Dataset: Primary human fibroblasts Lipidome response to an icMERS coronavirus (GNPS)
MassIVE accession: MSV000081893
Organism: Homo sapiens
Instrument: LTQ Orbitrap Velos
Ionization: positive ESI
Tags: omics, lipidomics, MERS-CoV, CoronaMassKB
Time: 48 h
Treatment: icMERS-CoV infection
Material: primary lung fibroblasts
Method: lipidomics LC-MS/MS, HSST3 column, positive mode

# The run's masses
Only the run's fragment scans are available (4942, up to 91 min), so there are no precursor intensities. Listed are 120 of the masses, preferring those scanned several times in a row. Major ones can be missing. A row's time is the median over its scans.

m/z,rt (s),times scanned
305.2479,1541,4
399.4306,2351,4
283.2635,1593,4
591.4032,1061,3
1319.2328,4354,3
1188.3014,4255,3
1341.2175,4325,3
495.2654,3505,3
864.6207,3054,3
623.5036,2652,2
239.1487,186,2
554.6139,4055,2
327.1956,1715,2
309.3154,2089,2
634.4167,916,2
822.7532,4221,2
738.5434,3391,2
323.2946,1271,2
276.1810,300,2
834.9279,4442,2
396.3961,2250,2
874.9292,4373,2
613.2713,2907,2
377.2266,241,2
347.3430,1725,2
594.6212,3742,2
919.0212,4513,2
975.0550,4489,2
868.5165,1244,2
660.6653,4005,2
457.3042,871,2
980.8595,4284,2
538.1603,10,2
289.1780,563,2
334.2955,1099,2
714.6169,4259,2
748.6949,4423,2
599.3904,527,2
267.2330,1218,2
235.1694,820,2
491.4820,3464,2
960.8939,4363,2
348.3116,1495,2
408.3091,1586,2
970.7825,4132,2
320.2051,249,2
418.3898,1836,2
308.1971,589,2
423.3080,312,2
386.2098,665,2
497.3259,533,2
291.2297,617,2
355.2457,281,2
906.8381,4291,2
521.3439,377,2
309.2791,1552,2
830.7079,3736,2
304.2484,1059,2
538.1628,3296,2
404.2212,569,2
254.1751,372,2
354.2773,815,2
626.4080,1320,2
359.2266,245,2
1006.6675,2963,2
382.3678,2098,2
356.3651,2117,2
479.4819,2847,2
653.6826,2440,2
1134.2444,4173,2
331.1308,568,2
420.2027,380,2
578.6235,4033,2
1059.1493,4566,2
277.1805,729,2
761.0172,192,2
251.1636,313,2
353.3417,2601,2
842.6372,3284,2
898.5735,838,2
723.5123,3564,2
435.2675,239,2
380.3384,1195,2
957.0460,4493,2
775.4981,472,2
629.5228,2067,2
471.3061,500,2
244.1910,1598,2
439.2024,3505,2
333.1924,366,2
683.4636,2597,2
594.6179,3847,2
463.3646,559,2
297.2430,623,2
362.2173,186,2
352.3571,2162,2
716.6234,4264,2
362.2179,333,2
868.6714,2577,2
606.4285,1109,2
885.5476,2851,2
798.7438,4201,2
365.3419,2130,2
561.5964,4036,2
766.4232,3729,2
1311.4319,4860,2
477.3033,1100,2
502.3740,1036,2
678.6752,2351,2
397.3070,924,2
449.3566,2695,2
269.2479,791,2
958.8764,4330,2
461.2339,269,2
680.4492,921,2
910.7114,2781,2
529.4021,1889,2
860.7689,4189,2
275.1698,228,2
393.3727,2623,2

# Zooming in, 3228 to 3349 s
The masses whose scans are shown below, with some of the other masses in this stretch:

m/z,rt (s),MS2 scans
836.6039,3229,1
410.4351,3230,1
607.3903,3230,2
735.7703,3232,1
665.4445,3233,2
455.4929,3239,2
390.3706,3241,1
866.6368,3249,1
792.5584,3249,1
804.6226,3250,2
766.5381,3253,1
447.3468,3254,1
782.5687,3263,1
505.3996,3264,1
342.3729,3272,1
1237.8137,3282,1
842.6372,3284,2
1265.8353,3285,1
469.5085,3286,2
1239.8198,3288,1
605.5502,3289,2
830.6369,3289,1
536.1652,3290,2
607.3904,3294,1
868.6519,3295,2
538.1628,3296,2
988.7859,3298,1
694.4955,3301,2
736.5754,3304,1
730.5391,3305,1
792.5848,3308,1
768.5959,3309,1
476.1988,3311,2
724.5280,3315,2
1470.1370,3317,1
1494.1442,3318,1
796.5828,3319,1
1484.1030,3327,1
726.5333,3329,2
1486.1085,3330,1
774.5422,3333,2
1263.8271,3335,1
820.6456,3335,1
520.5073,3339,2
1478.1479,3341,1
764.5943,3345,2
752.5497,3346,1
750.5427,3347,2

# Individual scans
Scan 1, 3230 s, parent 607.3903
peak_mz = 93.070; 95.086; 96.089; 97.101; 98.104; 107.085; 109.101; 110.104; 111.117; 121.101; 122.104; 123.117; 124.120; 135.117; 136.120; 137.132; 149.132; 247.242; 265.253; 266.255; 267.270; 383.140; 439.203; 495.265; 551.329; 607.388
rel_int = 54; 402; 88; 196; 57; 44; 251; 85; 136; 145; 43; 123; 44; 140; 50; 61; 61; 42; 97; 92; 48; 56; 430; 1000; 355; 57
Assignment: C38H56O4P+; most likely C38H55O4P as [M+H]+. No structure assigned.
Fragment ions:
  93.070: C7H9+
  95.086: C7H11+
  97.101: C7H13+
  107.085: C8H11+
  109.101: C8H13+
  111.117: C8H15+
  121.101: C9H13+
  123.117: C9H15+
  135.117: C10H15+
  137.132: C10H17+
  149.132: C11H17+
  247.242: C18H31+
  265.253: C18H33O+
  267.270: C18H35O+
  383.140: C22H24O4P+
  439.203: C26H32O4P+
  495.265: C30H40O4P+
  551.329: C34H48O4P+
  607.388: precursor
Candidates for C38H55O4P [M+H]+, with the chance of each:
  CC(C)(C)c1ccc(OP(=O)(Oc2ccc(C(C)(C)C)cc2C(C)(C)C)Oc2ccc(C(C)(C)C)cc2C(C)(C)C)cc1 (in silico) 0.15
  (2-tert-butylphenyl) bis(2,4-ditert-butylphenyl) phosphate, CC(C)(C)c1ccc(OP(=O)(Oc2ccccc2C(C)(C)C)Oc2ccc(C(C)(C)C)cc2C(C)(C)C)c(C(C)(C)C)c1 0.06
  none of these 0.79

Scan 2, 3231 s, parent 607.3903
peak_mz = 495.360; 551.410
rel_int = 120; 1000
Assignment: Ion formula probably C38H56O4P+. This scan alone may not settle the call.

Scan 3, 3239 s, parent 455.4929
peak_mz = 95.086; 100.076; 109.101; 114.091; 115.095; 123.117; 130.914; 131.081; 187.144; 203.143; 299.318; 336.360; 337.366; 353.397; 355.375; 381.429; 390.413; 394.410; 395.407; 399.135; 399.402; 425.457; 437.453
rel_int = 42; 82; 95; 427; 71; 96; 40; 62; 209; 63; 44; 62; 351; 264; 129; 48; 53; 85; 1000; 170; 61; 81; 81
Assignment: Fragments with one fitting formula: 131.081 C5H11N2O2+, 123.117 C9H15+, 109.101 C8H13+.

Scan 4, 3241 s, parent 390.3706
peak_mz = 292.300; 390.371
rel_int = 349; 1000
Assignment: Ranked ion formulas (unconfirmed): C26H48NO+, score 0.22.

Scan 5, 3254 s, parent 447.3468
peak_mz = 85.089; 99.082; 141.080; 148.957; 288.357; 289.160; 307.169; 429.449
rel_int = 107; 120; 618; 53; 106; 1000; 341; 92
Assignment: Ion formula probably C28H47O4+. This scan alone may not settle the call. Much of the strong signal is not assigned to this ion.

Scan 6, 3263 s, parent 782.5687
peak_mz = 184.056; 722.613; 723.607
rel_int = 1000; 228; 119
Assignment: Ion formula probably C44H81NO8P+. This scan alone may not settle the call. Much of the strong signal is not assigned to this ion.

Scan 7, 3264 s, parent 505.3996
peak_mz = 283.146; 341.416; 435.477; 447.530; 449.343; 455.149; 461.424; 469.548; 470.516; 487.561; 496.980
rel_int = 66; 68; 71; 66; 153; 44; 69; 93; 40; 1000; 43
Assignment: Ion formula probably C30H53N2O4+. This scan alone may not settle the call.

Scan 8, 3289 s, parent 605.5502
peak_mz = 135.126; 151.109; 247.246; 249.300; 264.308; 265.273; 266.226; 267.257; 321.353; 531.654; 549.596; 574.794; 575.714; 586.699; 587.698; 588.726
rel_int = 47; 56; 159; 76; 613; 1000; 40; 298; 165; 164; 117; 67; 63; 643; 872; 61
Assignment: Ion formula probably C39H73O4+.

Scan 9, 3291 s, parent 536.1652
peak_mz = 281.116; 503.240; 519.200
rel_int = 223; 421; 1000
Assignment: Reads as siloxane background ion. This scan alone may not settle the call.

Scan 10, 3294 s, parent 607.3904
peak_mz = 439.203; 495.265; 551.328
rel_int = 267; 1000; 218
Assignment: C38H56O4P+; most likely C38H55O4P as [M+H]+. No structure assigned.
Fragment ions:
  439.203: C26H32O4P+
  495.265: C30H40O4P+
  551.328: C34H48O4P+
Candidates for C38H55O4P [M+H]+, with the chance of each:
  CC(C)(C)c1ccc(OP(=O)(Oc2ccc(C(C)(C)C)cc2C(C)(C)C)Oc2ccc(C(C)(C)C)cc2C(C)(C)C)cc1 (in silico) 0.16
  (2-tert-butylphenyl) bis(2,4-ditert-butylphenyl) phosphate, CC(C)(C)c1ccc(OP(=O)(Oc2ccccc2C(C)(C)C)Oc2ccc(C(C)(C)C)cc2C(C)(C)C)c(C(C)(C)C)c1 0.04
  none of these 0.80

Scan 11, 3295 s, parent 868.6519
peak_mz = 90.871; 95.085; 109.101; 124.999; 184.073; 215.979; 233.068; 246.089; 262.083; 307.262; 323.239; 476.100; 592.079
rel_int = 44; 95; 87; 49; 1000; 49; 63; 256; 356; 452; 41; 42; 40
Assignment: Fragments with one fitting formula: 109.101 C8H13+, 95.085 C7H11+.

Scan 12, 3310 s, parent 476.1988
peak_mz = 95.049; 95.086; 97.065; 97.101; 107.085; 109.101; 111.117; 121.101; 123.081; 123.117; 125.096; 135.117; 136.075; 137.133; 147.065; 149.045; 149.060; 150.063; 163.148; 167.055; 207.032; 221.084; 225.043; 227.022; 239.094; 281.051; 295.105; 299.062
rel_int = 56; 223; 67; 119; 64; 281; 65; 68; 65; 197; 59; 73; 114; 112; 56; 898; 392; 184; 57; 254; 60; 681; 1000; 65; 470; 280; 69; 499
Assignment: Fragments with one fitting formula: 163.148 C12H19+, 137.133 C10H17+, 135.117 C10H15+, 123.117 C9H15+, 121.101 C9H13+, 111.117 C8H15+, 109.101 C8H13+, 107.085 C8H11+, 97.101 C7H13+, 95.086 C7H11+, 95.049 C6H7O+.

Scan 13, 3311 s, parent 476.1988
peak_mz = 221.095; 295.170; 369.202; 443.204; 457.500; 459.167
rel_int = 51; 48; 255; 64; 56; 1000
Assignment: Reads as siloxane background ion. This scan alone may not settle the call.

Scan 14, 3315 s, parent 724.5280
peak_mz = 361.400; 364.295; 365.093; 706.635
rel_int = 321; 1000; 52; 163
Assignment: Likely the lipid PE 36:3 (C41H76NO8P, [M+H-H2O]+).
Fragment ions:
  364.295: C19H43NO3P+

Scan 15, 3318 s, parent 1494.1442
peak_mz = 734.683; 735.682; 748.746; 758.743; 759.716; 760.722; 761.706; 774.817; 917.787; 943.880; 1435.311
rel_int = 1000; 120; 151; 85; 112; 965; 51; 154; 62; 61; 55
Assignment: Ion formula probably C80H164N2NaO16P2+. This ion alone may not settle the call. Much of the strong signal is not assigned to this ion.

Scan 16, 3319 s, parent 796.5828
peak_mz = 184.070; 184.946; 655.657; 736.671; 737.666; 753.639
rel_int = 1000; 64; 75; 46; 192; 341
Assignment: Ion formula probably C45H83NO8P+.

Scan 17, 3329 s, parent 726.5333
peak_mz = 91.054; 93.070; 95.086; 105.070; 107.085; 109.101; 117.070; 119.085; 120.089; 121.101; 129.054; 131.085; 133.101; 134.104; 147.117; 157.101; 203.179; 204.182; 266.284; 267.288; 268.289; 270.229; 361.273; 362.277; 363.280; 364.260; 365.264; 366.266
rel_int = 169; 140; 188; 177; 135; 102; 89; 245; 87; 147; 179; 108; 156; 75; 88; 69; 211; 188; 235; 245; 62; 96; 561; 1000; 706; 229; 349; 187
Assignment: Fragments with one fitting formula: 157.101 C12H13+, 147.117 C11H15+, 133.101 C10H13+, 131.085 C10H11+, 121.101 C9H13+, 119.085 C9H11+, 117.070 C9H9+, 109.101 C8H13+, 107.085 C8H11+, 105.070 C8H9+, 95.086 C7H11+, 93.070 C7H9+, 91.054 C7H7+. Possible markers: 91.054 (benzyl or tropylium).

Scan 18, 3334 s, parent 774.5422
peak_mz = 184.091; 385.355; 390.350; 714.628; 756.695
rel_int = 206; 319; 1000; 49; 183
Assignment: Ion formula C45H77NO7P+; adduct and structure open. This scan alone may not settle the call.

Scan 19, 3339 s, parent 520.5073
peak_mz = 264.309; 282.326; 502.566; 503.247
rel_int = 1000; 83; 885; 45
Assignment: Ion formula C34H66NO2+; adduct and structure open. This scan alone may not settle the call. Much of the strong signal is not assigned to this ion.

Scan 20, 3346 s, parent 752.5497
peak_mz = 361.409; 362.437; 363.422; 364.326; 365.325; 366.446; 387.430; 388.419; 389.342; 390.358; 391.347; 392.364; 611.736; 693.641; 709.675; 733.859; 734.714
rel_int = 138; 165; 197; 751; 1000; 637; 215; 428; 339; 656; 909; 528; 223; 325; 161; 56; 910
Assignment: Ion formula probably C43H77NO7P+. What was isolated is the M+2 isotope of that ion.

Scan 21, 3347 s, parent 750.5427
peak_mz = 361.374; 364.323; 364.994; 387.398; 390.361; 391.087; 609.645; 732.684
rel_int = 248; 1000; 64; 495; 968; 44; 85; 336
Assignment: Ion formula C43H77NO7P+; adduct and structure open. This scan alone may not settle the call.
Fragment ions:
  364.323: C23H42NO2+
  387.398: C28H51+

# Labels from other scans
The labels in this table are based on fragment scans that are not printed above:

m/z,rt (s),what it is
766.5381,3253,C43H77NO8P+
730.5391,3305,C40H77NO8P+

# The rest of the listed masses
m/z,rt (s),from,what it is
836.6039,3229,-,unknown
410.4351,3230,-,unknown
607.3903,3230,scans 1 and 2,probably C38H55O4P [M+H]+
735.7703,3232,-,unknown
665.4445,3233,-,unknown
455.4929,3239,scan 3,unknown
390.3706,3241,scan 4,unknown
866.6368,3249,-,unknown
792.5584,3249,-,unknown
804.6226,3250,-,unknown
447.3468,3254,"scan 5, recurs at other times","tentatively C28H47O4+ (the spectrum may be mixed) (perhaps background, or a peak's tail)"
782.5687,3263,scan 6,tentatively C44H81NO8P+ (the spectrum may be mixed)
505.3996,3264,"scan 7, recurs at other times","tentatively C30H53N2O4+ (perhaps background, or a peak's tail)"
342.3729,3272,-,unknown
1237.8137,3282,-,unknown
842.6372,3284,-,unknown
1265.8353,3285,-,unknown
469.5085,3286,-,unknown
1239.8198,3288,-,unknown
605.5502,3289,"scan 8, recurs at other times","tentatively C39H73O4+ (perhaps background, or a peak's tail)"
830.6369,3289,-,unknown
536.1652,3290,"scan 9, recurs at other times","probably a siloxane background ion (perhaps background, or a peak's tail)"
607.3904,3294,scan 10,probably C38H55O4P [M+H]+
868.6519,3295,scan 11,unknown
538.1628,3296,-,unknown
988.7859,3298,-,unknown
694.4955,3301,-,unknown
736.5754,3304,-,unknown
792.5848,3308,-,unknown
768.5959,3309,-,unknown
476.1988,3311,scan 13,probably a siloxane background ion
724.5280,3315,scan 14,"likely PE 36:3, C41H76NO8P [M+H-H2O]+"
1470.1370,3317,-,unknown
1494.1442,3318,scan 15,tentatively C80H164N2NaO16P2+ (the spectrum may be mixed)
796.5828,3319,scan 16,tentatively C45H83NO8P+
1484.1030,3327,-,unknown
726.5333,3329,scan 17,unknown
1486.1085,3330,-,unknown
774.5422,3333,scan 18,probably C45H77NO7P+
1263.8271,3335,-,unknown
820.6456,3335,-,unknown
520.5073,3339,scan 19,probably C34H66NO2+ (the spectrum may be mixed)
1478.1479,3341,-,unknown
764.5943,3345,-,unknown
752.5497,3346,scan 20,perhaps an isotope peak of C43H77NO7P+
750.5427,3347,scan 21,probably C43H77NO7P+